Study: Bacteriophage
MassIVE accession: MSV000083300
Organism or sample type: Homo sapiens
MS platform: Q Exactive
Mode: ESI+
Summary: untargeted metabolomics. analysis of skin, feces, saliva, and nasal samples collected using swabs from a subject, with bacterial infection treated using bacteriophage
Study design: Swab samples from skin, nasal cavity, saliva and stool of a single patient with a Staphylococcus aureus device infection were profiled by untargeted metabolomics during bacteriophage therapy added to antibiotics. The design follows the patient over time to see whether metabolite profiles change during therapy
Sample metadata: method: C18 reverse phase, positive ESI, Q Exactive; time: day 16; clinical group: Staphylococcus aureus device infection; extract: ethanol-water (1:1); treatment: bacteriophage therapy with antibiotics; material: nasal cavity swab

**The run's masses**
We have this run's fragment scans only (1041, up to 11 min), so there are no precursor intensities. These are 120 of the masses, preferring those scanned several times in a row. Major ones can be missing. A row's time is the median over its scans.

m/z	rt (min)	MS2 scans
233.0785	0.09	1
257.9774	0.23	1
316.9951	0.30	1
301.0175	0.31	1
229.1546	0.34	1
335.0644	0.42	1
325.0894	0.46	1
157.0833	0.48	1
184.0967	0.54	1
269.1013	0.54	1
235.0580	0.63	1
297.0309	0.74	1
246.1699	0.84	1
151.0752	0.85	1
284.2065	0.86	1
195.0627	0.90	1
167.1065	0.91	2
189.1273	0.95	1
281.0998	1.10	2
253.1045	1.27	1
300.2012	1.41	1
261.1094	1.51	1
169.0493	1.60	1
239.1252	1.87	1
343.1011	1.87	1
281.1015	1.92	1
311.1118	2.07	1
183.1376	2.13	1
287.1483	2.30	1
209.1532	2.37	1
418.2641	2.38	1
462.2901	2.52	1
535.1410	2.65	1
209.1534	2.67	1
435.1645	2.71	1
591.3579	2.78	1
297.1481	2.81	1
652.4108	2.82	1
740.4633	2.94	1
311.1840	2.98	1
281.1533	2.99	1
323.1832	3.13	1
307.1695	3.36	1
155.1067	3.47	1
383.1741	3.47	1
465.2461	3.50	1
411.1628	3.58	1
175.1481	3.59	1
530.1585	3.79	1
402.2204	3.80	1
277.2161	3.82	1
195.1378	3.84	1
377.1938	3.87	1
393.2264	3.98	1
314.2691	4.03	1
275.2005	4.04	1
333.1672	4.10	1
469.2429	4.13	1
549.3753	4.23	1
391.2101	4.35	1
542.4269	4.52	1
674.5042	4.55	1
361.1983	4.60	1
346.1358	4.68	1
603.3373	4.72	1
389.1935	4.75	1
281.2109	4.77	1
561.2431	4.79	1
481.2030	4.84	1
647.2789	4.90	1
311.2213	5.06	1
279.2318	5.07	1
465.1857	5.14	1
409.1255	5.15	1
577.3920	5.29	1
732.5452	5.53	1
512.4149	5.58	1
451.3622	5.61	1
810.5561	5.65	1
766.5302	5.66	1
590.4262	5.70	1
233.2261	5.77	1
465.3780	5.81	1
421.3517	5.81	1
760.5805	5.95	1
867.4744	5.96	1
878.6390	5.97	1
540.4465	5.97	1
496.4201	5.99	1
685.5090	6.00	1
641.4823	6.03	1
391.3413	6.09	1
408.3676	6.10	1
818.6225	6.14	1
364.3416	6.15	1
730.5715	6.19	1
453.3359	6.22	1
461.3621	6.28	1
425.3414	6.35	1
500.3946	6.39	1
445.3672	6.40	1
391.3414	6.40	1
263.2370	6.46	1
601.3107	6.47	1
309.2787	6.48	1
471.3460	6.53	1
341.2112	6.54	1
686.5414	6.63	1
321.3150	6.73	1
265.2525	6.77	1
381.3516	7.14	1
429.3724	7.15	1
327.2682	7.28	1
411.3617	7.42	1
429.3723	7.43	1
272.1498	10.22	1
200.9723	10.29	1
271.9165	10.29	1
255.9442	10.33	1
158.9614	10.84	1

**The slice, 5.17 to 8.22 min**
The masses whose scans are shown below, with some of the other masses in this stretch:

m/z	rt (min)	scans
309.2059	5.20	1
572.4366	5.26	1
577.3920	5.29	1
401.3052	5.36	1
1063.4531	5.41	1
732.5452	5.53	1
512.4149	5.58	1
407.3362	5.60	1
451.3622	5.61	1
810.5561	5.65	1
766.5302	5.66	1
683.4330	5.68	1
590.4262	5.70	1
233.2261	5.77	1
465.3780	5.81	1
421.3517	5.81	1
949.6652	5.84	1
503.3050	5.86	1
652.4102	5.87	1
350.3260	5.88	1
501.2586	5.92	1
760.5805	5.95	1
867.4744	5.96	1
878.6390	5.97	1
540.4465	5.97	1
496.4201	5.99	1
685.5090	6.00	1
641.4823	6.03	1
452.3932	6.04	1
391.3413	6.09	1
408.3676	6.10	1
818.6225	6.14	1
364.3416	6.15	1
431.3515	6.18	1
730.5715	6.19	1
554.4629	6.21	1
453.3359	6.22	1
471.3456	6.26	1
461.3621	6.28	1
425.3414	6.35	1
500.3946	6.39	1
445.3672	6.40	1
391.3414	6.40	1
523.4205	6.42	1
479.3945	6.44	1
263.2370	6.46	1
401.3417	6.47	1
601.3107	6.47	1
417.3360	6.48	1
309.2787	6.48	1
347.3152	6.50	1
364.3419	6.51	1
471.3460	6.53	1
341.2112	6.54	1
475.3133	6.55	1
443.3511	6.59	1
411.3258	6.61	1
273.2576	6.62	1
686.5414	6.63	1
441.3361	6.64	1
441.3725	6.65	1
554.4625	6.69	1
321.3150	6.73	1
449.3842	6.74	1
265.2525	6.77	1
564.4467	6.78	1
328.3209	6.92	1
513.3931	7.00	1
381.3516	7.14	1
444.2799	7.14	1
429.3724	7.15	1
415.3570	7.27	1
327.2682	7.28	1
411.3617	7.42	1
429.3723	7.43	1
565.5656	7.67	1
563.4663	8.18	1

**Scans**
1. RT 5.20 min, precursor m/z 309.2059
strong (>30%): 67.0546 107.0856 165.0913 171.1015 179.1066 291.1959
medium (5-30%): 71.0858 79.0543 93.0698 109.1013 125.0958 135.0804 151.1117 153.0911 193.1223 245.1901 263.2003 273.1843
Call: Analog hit: FA 18:4;O | [M+H]+ | delta +15.9949 | +O. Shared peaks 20, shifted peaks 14. Likely C18H28O4, observed as [M+H]+. The scaffold is a hypothesis.
Assigned peaks:
- 291.1959 = C18H27O3+ (H2O lost)
- 273.1843 = C18H25O2+ (2 H2O lost)
- 245.1901 = C17H25O+ (CH2O2 + H2O lost)
- 193.1223 = C12H17O2+
- 179.1066 = C11H15O2+
- 171.1015 = C9H15O3+
- 165.0913 = C10H13O2+
- 153.0911 = C9H13O2+
- 151.1117 = C10H15O+
- 135.0804 = C9H11O+
- 125.0958 = C8H13O+
- 109.1013 = C8H13+
- 107.0856 = C8H11+
- 93.0698 = C7H9+
- 79.0543 = C6H7+
- 67.0546 = C5H7+

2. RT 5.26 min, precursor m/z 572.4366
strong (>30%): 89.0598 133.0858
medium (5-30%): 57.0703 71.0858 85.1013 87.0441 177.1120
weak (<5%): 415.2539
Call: Tentatively CCCCCCCCCCOCCOCCOCCOCCOCCOCCOCCOCCOCCO or a related isomer (C28H58O10, [M+NH4]+). (p = 0.54). Class: Organooxygen compounds.
Assigned peaks:
- 415.2539 = C18H39O10+
- 177.1120 = C8H17O4+
- 133.0858 = C6H13O3+
- 89.0598 = C4H9O2+
- 87.0441 = C4H7O2+
- 85.1013 = C6H13+
- 71.0858 = C5H11+
- 57.0703 = C4H9+

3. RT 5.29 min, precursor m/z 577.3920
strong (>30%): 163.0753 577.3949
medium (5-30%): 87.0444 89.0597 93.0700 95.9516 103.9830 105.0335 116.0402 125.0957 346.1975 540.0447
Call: Comes out with scan 2, and the two masses fit one molecule, C28H58O10, as [M+NH4]+ there and [M+Na]+ here. That would make the ion C28H58NaO10+.
Assigned peaks:
- 577.3949 = precursor
- 163.0753 = C10H11O2+
- 125.0957 = C8H13O+
- 105.0335 = C7H5O+
- 93.0700 = C7H9+
- 89.0597 = C4H9O2+
- 87.0444 = C4H7O2+

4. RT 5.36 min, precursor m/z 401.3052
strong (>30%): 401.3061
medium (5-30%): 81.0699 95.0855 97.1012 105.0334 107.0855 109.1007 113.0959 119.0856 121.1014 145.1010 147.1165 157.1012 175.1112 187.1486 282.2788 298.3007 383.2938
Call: Ion formula C26H41O3+; adduct and structure open. (p = 0.99).
Assigned peaks:
- 401.3061 = precursor
- 383.2938 = C26H39O2+ (H2O lost)
- 187.1486 = C14H19+
- 175.1112 = C12H15O+
- 157.1012 = C12H13+
- 147.1165 = C11H15+
- 145.1010 = C11H13+
- 121.1014 = C9H13+
- 119.0856 = C9H11+
- 113.0959 = C7H13O+
- 109.1007 = C8H13+
- 107.0855 = C8H11+
- 105.0334 = C7H5O+
- 97.1012 = C7H13+
- 95.0855 = C7H11+
- 81.0699 = C6H9+

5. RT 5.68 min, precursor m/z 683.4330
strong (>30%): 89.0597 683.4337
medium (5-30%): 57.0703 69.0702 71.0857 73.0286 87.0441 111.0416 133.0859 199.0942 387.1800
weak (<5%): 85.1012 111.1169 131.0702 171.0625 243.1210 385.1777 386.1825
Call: C35H64NaO11+; most likely C35H64O11 as [M+Na]+. No structure assigned. (p = 0.77).
Ranked candidates for C35H64O11 [M+Na]+:
- CCCCCCC(C)(C)c1ccc(OCCOCCOCCOCCOCCOCCOCCOCCOCCOCCO)cc1, p=0.13
- CCCCCCCCCc1ccc(OCCOCCOCCOCCOCCOCCOCCOCCOCCOCCO)cc1, p=0.08
- something else, p=0.79
Assigned peaks:
- 683.4337 = precursor
- 243.1210 = C10H20NaO5+
- 199.0942 = C8H16NaO4+
- 171.0625 = C6H12NaO4+
- 133.0859 = C6H13O3+
- 131.0702 = C6H11O3+
- 111.1169 = C8H15+
- 111.0416 = C4H8NaO2+
- 89.0597 = C4H9O2+
- 87.0441 = C4H7O2+
- 85.1012 = C6H13+
- 73.0286 = C3H5O2+
- 71.0857 = C5H11+
- 69.0702 = C5H9+
- 57.0703 = C4H9+

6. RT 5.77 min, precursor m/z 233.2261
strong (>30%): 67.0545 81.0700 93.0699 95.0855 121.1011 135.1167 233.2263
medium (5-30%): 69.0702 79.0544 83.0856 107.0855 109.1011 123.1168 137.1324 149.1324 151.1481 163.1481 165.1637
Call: Ion formula C17H29+; adduct and structure open. (p = 1.00).
Assigned peaks:
- 233.2263 = precursor
- 165.1637 = C12H21+ (C5H8 lost)
- 163.1481 = C12H19+ (C5H10 lost)
- 151.1481 = C11H19+ (C6H10 lost)
- 149.1324 = C11H17+ (C6H12 lost)
- 137.1324 = C10H17+ (C7H12 lost)
- 135.1167 = C10H15+ (C7H14 lost)
- 123.1168 = C9H15+
- 121.1011 = C9H13+
- 109.1011 = C8H13+
- 107.0855 = C8H11+
- 95.0855 = C7H11+
- 93.0699 = C7H9+
- 83.0856 = C6H11+
- 81.0700 = C6H9+
- 79.0544 = C6H7+
- 69.0702 = C5H9+
- 67.0545 = C5H7+

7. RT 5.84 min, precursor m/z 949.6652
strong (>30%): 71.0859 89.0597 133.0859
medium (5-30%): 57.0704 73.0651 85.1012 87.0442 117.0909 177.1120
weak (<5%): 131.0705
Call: C47H97O18+; most likely C47H96O18 as [M+H]+. No structure assigned. (p = 0.86).
Ranked candidates for C47H96O18 [M+H]+:
- CCCCCCCCCCCCCOCCOCCOCCOCCOCCOCCOCCOCCOCCOCCOCCOCCOCCOCCOCCOCCOCCO, p=0.25
- CC(C)CCCCCCCCCCOCCOCCOCCOCCOCCOCCOCCOCCOCCOCCOCCOCCOCCOCCOCCOCCOCCO, p=0.12
- something else, p=0.63
Assigned peaks:
- 177.1120 = C8H17O4+
- 133.0859 = C6H13O3+
- 131.0705 = C6H11O3+
- 117.0909 = C6H13O2+
- 89.0597 = C4H9O2+
- 87.0442 = C4H7O2+
- 85.1012 = C6H13+
- 73.0651 = C4H9O+
- 71.0859 = C5H11+
- 57.0704 = C4H9+

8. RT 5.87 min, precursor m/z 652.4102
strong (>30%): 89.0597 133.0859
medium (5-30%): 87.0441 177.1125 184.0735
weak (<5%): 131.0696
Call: [M+NH4]+ of C28H58O15, probably HO-PEG14-OH, OCCOCCOCCOCCOCCOCCOCCOCCOCCOCCOCCOCCOCCOCCO. (p = 0.84).
Ranked candidates for C28H58O15 [M+NH4]+:
- HO-PEG14-OH, OCCOCCOCCOCCOCCOCCOCCOCCOCCOCCOCCOCCOCCOCCO, p=0.84
- something else, p=0.16
Assigned peaks:
- 177.1125 = C8H17O4+ (piece *CCOCCOCCOCCO)
- 133.0859 = C6H13O3+ (piece *CCOCCOCCO)
- 131.0696 = C6H11O3+
- 89.0597 = C4H9O2+ (piece *CCOCCO)
- 87.0441 = C4H7O2+

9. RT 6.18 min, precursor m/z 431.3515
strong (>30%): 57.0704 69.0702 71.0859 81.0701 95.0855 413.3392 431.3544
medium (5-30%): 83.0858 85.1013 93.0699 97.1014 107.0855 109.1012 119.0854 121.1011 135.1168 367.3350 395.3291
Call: Ion formula C28H47O3+; adduct and structure open. (p = 0.99). Class: Steroids and steroid derivatives.
Assigned peaks:
- 431.3544 = precursor
- 367.3350 = C27H43+ (CH2O2 + H2O lost)
- 135.1168 = C10H15+
- 121.1011 = C9H13+
- 119.0854 = C9H11+
- 109.1012 = C8H13+
- 107.0855 = C8H11+
- 97.1014 = C7H13+
- 95.0855 = C7H11+
- 93.0699 = C7H9+
- 85.1013 = C6H13+
- 83.0858 = C6H11+
- 81.0701 = C6H9+
- 71.0859 = C5H11+
- 69.0702 = C5H9+
- 57.0704 = C4H9+

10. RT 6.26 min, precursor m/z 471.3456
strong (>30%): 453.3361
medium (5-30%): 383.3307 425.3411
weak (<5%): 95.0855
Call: Ion formula C30H47O4+; adduct and structure open. (p = 0.99).
Assigned peaks:
- 453.3361 = C30H45O3+ (H2O lost)
- 425.3411 = C29H45O2+ (CH2O2 lost)
- 383.3307 = C27H43O+ (C3H4O3 lost)
- 95.0855 = C7H11+

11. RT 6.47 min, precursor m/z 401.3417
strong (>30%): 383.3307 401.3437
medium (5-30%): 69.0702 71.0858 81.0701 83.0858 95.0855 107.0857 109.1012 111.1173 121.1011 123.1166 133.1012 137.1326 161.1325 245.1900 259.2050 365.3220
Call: Ion formula C27H45O2+; adduct and structure open. (p = 1.00).
Assigned peaks:
- 401.3437 = precursor
- 383.3307 = C27H43O+ (H2O lost)
- 259.2050 = C18H27O+
- 245.1900 = C17H25O+
- 161.1325 = C12H17+
- 137.1326 = C10H17+
- 133.1012 = C10H13+
- 123.1166 = C9H15+
- 121.1011 = C9H13+
- 111.1173 = C8H15+
- 109.1012 = C8H13+
- 107.0857 = C8H11+
- 95.0855 = C7H11+
- 83.0858 = C6H11+
- 81.0701 = C6H9+
- 71.0858 = C5H11+
- 69.0702 = C5H9+

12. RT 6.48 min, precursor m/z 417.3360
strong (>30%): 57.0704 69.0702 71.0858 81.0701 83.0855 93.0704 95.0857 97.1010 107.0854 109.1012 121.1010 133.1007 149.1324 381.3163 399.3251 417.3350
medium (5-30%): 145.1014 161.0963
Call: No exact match. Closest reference: cholestan-6-oxo-3,5-diol (LMST01010126), CC(C)CCCC(C)C1CCC2C3CC(=O)C4(O)CC(O)CCC4(C)C3CCC12C ([M+H-H2O]+ 401.3414), shifted by +15.9949 (+O). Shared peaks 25, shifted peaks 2. That gives C27H45O3+. Treat the relationship as a lead only.
Assigned peaks:
- 417.3350 = precursor
- 399.3251 = C27H43O2+ (H2O lost)
- 381.3163 = C27H41O+ (2 H2O lost)
- 161.0963 = C11H13O+
- 149.1324 = C11H17+
- 145.1014 = C11H13+
- 133.1007 = C10H13+
- 121.1010 = C9H13+
- 109.1012 = C8H13+
- 107.0854 = C8H11+
- 97.1010 = C7H13+
- 95.0857 = C7H11+
- 93.0704 = C7H9+
- 83.0855 = C6H11+
- 81.0701 = C6H9+
- 71.0858 = C5H11+
- 69.0702 = C5H9+
- 57.0704 = C4H9+

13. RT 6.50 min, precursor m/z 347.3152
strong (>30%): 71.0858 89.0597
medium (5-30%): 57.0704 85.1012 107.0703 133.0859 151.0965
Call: Ion formula C20H43O4+; adduct and structure open. (p = 1.00). Class: Organooxygen compounds.
Assigned peaks:
- 151.0965 = C6H15O4+
- 107.0703 = C4H11O3+
- 85.1012 = C6H13+
- 71.0858 = C5H11+
- 57.0704 = C4H9+

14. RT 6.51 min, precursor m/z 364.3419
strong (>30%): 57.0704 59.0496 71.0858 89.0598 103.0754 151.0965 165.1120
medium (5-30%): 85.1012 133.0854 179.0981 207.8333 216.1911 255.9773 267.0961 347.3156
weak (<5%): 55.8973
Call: Tentatively 2-[2-(2-tetradecoxyethoxy)ethoxy]ethanol, CCCCCCCCCCCCCCOCCOCCOCCO or a related isomer (C20H42O4, [M+NH4]+). (p = 0.53). Class: Organooxygen compounds.
Assigned peaks:
- 347.3156 = C20H43O4+ (NH3 lost)
- 165.1120 = C7H17O4+
- 151.0965 = C6H15O4+
- 103.0754 = C5H11O2+
- 85.1012 = C6H13+
- 71.0858 = C5H11+
- 59.0496 = C3H7O+
- 57.0704 = C4H9+

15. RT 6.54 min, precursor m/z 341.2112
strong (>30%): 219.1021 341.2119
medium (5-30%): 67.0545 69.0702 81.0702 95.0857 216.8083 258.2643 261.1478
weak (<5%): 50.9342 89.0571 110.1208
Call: Ion formula C22H29O3+; adduct and structure open. (p = 1.00).
Assigned peaks:
- 341.2119 = precursor
- 261.1478 = C16H21O3+ (C6H8 lost)
- 219.1021 = C13H15O3+
- 95.0857 = C7H11+
- 81.0702 = C6H9+
- 69.0702 = C5H9+
- 67.0545 = C5H7+

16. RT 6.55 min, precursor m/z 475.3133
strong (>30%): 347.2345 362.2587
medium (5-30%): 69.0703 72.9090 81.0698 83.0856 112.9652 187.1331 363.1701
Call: By mass alone: 83.0856 C6H11+, 81.0698 C6H9+, 69.0703 C5H9+.

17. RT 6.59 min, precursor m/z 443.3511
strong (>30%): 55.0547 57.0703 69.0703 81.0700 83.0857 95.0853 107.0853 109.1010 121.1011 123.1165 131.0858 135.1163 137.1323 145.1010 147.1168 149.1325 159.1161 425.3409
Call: Ion formula C29H47O3+; adduct and structure open. (p = 1.00).
Ranked candidates for C29H46O3 [M+H]+:
- CCC(CCC(C)C1CCC2C1(C)CCC1C23C=CC2(CC(=O)CCC12C)OO3)C(C)C, p=0.04
- CCC(C=CC(C)C1CCC2C3CC(O)(O)C4=CC(=O)CCC4(C)C3CCC12C)C(C)C, p=0.03
- CC(C)CCCC(C)C1CCC2C3CCC4(O)CC5OC(=O)C=C5CC4(C)C3CCC12C, p=0.03
- something else, p=0.90
Assigned peaks:
- 425.3409 = C29H45O2+ (H2O lost)
- 159.1161 = C12H15+
- 149.1325 = C11H17+
- 147.1168 = C11H15+
- 145.1010 = C11H13+
- 137.1323 = C10H17+
- 135.1163 = C10H15+
- 131.0858 = C10H11+
- 123.1165 = C9H15+
- 121.1011 = C9H13+
- 109.1010 = C8H13+
- 107.0853 = C8H11+
- 95.0853 = C7H11+
- 83.0857 = C6H11+
- 81.0700 = C6H9+
- 69.0703 = C5H9+
- 57.0703 = C4H9+
- 55.0547 = C4H7+

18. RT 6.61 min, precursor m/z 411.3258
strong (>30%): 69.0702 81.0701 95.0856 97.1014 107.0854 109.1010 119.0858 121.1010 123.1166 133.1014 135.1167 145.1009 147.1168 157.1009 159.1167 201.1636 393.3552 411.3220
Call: Ion formula C28H43O2+; adduct and structure open. (p = 1.00).
Assigned peaks:
- 411.3220 = precursor
- 201.1636 = C15H21+
- 159.1167 = C12H15+
- 157.1009 = C12H13+
- 147.1168 = C11H15+
- 145.1009 = C11H13+
- 135.1167 = C10H15+
- 133.1014 = C10H13+
- 123.1166 = C9H15+
- 121.1010 = C9H13+
- 119.0858 = C9H11+
- 109.1010 = C8H13+
- 107.0854 = C8H11+
- 97.1014 = C7H13+
- 95.0856 = C7H11+
- 81.0701 = C6H9+
- 69.0702 = C5H9+

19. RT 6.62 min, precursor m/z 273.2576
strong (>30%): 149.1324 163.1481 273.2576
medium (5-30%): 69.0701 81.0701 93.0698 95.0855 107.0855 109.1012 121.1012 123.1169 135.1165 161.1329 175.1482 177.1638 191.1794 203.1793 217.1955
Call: Ion formula C20H33+; adduct and structure open. (p = 1.00).
Assigned peaks:
- 273.2576 = precursor
- 217.1955 = C16H25+ (C4H8 lost)
- 203.1793 = C15H23+ (C5H10 lost)
- 191.1794 = C14H23+ (C6H10 lost)
- 177.1638 = C13H21+ (C7H12 lost)
- 175.1482 = C13H19+ (C7H14 lost)
- 163.1481 = C12H19+
- 161.1329 = C12H17+
- 149.1324 = C11H17+
- 135.1165 = C10H15+
- 123.1169 = C9H15+
- 121.1012 = C9H13+
- 109.1012 = C8H13+
- 107.0855 = C8H11+
- 95.0855 = C7H11+
- 93.0698 = C7H9+
- 81.0701 = C6H9+
- 69.0701 = C5H9+

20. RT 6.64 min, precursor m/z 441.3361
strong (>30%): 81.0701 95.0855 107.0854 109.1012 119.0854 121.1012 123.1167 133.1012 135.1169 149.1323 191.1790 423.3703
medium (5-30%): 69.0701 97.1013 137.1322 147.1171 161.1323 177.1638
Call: Ion formula C29H45O3+; adduct and structure open. (p = 0.99). Class: Prenol lipids.
Assigned peaks:
- 191.1790 = C14H23+
- 177.1638 = C13H21+
- 161.1323 = C12H17+
- 149.1323 = C11H17+
- 147.1171 = C11H15+
- 137.1322 = C10H17+
- 135.1169 = C10H15+
- 133.1012 = C10H13+
- 123.1167 = C9H15+
- 121.1012 = C9H13+
- 119.0854 = C9H11+
- 109.1012 = C8H13+
- 107.0854 = C8H11+
- 97.1013 = C7H13+
- 95.0855 = C7H11+
- 81.0701 = C6H9+
- 69.0701 = C5H9+

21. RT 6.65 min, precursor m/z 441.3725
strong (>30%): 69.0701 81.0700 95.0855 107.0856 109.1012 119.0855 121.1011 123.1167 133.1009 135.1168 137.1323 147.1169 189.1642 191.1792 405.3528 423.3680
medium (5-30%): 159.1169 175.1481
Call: Level 3: C30H48O2 | [M+H]+ | 22-Hydoxy-2-hopen-1-one or isomer | CC(C)(O)C1CCC2(C)C1CCC1(C)C2CCC2C3(C)C(=O)C=CC(C)(C)C3CCC21C.
Assigned peaks:
- 405.3528 = C30H45+ (2 H2O lost)
- 191.1792 = C14H23+
- 189.1642 = C14H21+
- 175.1481 = C13H19+
- 159.1169 = C12H15+
- 147.1169 = C11H15+
- 137.1323 = C10H17+
- 135.1168 = C10H15+
- 133.1009 = C10H13+
- 123.1167 = C9H15+
- 121.1011 = C9H13+
- 119.0855 = C9H11+
- 109.1012 = C8H13+
- 107.0856 = C8H11+
- 95.0855 = C7H11+
- 81.0700 = C6H9+
- 69.0701 = C5H9+

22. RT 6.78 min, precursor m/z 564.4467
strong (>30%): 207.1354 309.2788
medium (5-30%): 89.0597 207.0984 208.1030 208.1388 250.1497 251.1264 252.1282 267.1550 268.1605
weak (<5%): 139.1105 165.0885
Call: Tentatively CCCCCCCCC=CCCCCCCCC(=O)OCCOCCOCCOCCOCCOCCO or a related isomer (C30H58O8, [M+NH4]+). (p = 0.61).
Assigned peaks:
- 309.2788 = C20H37O2+

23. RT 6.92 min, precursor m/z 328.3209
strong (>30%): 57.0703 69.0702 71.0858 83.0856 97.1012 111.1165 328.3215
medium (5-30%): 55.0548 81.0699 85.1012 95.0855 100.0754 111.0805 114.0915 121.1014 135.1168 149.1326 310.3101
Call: Ion formula C20H42NO2+; adduct and structure open. (p = 1.00). Class: Fatty Acyls.
Assigned peaks:
- 328.3215 = precursor
- 310.3101 = C20H40NO+ (H2O lost)
- 149.1326 = C11H17+
- 135.1168 = C10H15+
- 121.1014 = C9H13+
- 114.0915 = C6H12NO+
- 111.1165 = C8H15+
- 111.0805 = C7H11O+
- 100.0754 = C5H10NO+
- 97.1012 = C7H13+
- 95.0855 = C7H11+
- 85.1012 = C6H13+
- 83.0856 = C6H11+
- 81.0699 = C6H9+
- 71.0858 = C5H11+
- 69.0702 = C5H9+
- 57.0703 = C4H9+
- 55.0548 = C4H7+

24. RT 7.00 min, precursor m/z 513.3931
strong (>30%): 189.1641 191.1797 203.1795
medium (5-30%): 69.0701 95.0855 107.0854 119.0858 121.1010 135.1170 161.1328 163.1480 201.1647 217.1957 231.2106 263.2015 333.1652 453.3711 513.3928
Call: Ion formula C33H53O4+; adduct and structure open. (p = 1.00). Class: Prenol lipids.
Assigned peaks:
- 513.3928 = precursor
- 453.3711 = C31H49O2+ (C2H4O2 lost)
- 231.2106 = C17H27+
- 217.1957 = C16H25+
- 203.1795 = C15H23+
- 201.1647 = C15H21+
- 191.1797 = C14H23+
- 189.1641 = C14H21+
- 163.1480 = C12H19+
- 161.1328 = C12H17+
- 135.1170 = C10H15+
- 121.1010 = C9H13+
- 119.0858 = C9H11+
- 107.0854 = C8H11+
- 95.0855 = C7H11+
- 69.0701 = C5H9+

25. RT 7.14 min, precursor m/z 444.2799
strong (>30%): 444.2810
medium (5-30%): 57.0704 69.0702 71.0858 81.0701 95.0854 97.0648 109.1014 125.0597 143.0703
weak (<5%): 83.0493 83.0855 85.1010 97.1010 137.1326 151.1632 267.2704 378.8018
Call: Tentative composition C25H40NaO5+. What was isolated is the M+1 isotope of that ion. (p = 0.57)

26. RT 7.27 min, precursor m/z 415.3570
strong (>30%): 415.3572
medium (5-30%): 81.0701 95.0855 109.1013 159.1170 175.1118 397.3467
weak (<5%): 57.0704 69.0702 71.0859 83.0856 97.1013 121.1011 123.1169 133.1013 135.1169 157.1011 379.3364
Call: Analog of 7-Oxocholesterol (CC(C)CCCC(C)C1CCC2C3C(=O)C=C4CC(O)CCC4(C)C3CCC12C); mass difference +14.0157, +CH2. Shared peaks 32, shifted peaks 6. Likely C28H46O2, observed as [M+H]+. Probably one more CH2 (methylated form or homolog); the site is not known. The scaffold is a hypothesis.
Assigned peaks:
- 415.3572 = precursor
- 397.3467 = C28H45O+ (H2O lost)
- 379.3364 = C28H43+ (2 H2O lost)
- 175.1118 = C12H15O+
- 159.1170 = C12H15+
- 157.1011 = C12H13+
- 135.1169 = C10H15+
- 133.1013 = C10H13+
- 123.1169 = C9H15+
- 121.1011 = C9H13+
- 109.1013 = C8H13+
- 97.1013 = C7H13+
- 95.0855 = C7H11+
- 83.0856 = C6H11+
- 81.0701 = C6H9+
- 71.0859 = C5H11+
- 69.0702 = C5H9+
- 57.0704 = C4H9+

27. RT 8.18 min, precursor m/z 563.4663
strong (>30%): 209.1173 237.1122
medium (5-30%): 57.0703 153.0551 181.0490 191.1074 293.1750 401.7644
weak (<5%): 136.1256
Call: C35H63O5+; most likely C35H62O5 as [M+H]+. No structure assigned. (p = 0.96).
Assigned peaks:
- 293.1750 = C17H25O4+
- 237.1122 = C13H17O4+
- 209.1173 = C12H17O3+
- 191.1074 = C12H15O2+
- 181.0490 = C9H9O4+
- 153.0551 = C8H9O3+
- 57.0703 = C4H9+

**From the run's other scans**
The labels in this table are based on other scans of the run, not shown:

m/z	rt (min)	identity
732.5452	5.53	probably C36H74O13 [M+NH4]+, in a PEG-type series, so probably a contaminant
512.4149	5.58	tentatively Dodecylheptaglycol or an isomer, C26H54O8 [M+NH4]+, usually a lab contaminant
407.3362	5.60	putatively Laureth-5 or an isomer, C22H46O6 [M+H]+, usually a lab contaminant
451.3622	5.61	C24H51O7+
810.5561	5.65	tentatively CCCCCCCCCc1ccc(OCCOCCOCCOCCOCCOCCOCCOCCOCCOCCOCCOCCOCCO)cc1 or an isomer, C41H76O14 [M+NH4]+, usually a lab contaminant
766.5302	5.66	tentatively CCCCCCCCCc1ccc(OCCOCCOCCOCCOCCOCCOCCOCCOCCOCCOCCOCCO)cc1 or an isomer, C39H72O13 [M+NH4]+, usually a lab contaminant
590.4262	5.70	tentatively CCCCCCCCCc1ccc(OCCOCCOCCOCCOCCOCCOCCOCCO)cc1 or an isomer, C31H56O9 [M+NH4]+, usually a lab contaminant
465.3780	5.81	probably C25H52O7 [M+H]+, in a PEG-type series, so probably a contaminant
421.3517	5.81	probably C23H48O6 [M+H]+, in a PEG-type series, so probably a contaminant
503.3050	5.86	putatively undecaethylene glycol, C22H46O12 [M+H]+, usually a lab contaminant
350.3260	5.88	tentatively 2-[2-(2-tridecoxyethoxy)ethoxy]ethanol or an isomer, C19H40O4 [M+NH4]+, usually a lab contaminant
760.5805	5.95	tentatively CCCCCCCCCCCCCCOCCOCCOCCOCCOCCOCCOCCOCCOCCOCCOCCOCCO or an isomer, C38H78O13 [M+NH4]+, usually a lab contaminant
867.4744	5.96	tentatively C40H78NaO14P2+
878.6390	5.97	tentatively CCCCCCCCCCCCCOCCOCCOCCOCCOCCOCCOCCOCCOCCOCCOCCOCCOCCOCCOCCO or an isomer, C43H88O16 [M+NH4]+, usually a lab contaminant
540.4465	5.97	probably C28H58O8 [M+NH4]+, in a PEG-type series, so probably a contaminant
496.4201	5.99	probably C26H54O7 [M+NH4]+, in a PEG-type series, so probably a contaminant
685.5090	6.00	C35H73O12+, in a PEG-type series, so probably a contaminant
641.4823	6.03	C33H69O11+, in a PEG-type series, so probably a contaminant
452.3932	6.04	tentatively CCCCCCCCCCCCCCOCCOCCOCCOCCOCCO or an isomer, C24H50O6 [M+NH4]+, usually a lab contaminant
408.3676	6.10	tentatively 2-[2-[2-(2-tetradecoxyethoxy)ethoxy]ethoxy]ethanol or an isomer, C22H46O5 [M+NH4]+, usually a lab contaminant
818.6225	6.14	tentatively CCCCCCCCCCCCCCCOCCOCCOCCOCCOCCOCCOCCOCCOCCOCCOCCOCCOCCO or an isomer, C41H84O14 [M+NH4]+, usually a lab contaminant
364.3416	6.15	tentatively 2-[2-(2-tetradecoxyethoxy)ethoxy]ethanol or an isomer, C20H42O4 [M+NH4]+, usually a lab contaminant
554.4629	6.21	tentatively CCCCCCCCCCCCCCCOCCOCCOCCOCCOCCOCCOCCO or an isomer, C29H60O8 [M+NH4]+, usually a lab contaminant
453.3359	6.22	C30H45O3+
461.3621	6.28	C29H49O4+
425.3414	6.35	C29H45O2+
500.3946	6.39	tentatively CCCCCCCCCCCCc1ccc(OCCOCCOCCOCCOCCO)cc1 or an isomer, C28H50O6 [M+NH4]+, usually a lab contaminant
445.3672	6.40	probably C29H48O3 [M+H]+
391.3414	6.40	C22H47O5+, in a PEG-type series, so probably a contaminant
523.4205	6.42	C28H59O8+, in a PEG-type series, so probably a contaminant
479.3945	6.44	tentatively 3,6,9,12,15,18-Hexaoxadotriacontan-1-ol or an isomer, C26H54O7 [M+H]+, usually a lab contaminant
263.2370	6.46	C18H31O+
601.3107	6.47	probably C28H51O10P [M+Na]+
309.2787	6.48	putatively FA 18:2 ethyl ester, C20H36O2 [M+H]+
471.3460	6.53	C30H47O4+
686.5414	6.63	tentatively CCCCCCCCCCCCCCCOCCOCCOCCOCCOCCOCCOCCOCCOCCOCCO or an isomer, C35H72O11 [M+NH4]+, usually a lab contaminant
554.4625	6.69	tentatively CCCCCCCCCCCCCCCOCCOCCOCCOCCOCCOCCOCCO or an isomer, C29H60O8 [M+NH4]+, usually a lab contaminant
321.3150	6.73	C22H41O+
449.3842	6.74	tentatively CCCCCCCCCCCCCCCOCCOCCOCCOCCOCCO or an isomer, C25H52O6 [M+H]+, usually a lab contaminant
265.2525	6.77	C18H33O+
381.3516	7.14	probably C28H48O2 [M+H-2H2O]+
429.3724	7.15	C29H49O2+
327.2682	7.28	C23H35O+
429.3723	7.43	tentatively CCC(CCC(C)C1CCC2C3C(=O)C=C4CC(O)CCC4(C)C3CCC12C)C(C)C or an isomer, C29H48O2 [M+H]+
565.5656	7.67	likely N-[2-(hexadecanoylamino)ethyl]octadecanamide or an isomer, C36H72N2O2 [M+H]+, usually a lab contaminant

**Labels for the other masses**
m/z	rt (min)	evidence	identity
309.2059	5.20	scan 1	probably C18H28O4 [M+H]+
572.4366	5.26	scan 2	tentatively CCCCCCCCCCOCCOCCOCCOCCOCCOCCOCCOCCOCCO or an isomer, C28H58O10 [M+NH4]+, usually a lab contaminant
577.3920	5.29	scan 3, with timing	probably [M+Na]+ of the molecule that gives 572.4366 (tentatively CCCCCCCCCCOCCOCCOCCOCCOCCOCCOCCOCCOCCO or an isomer), usually a lab contaminant
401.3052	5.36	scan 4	C26H41O3+
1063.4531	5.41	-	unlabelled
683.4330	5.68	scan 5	probably C35H64O11 [M+Na]+
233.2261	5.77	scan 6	C17H29+
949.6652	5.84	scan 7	probably C47H96O18 [M+H]+, in a PEG-type series, so probably a contaminant
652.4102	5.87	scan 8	likely HO-PEG14-OH, C28H58O15 [M+NH4]+, usually a lab contaminant
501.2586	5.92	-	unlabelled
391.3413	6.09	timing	probably [M+H]+ of the molecule that gives 408.3676 (C22H46O5), usually a lab contaminant
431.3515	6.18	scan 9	C28H47O3+
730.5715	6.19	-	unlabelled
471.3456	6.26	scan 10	C30H47O4+
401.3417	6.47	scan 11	C27H45O2+
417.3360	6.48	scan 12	C27H45O3+
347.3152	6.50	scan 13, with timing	probably [M+H]+ of the molecule that gives 364.3419 (tentatively 2-[2-(2-tetradecoxyethoxy)ethoxy]ethanol or an isomer), usually a lab contaminant
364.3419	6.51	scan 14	tentatively 2-[2-(2-tetradecoxyethoxy)ethoxy]ethanol or an isomer, C20H42O4 [M+NH4]+, usually a lab contaminant
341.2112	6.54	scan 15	C22H29O3+
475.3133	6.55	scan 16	unlabelled
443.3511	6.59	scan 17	C29H47O3+
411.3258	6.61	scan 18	C28H43O2+
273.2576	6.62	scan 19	C20H33+
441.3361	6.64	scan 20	C29H45O3+
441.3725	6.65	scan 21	tentatively 22-Hydoxy-2-hopen-1-one or an isomer, C30H48O2 [M+H]+
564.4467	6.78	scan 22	tentatively CCCCCCCCC=CCCCCCCCC(=O)OCCOCCOCCOCCOCCOCCO or an isomer, C30H58O8 [M+NH4]+, usually a lab contaminant
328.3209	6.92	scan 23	C20H42NO2+
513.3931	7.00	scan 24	C33H53O4+
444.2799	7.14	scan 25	perhaps an isotope peak of C25H40NaO5+
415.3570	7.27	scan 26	probably C28H46O2 [M+H]+
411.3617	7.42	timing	probably [M+H-H2O]+ of the molecule that gives 429.3723 (C29H48O2)
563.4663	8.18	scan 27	probably C35H62O5 [M+H]+

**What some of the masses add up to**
- At 5.26 min, 2 masses probably come from one molecule, tentatively CCCCCCCCCCOCCOCCOCCOCCOCCOCCOCCOCCOCCO or an isomer (C28H58O10), usually a lab contaminant: 572.4366 [M+NH4]+ and 577.3920 [M+Na]+.
- At 6.10 min, 2 masses probably come from one molecule, tentatively 2-[2-[2-(2-tetradecoxyethoxy)ethoxy]ethoxy]ethanol or an isomer (C22H46O5), usually a lab contaminant: 408.3676 [M+NH4]+ and 391.3413 [M+H]+.
- At 6.51 min, 2 masses probably come from one molecule, tentatively 2-[2-(2-tetradecoxyethoxy)ethoxy]ethanol or an isomer (C20H42O4), usually a lab contaminant: 364.3419 [M+NH4]+ and 347.3152 [M+H]+.
- At 7.43 min, 2 masses probably come from one molecule, tentatively CCC(CCC(C)C1CCC2C3C(=O)C=C4CC(O)CCC4(C)C3CCC12C)C(C)C or an isomer (C29H48O2): 429.3723 [M+H]+ and 411.3617 [M+H-H2O]+.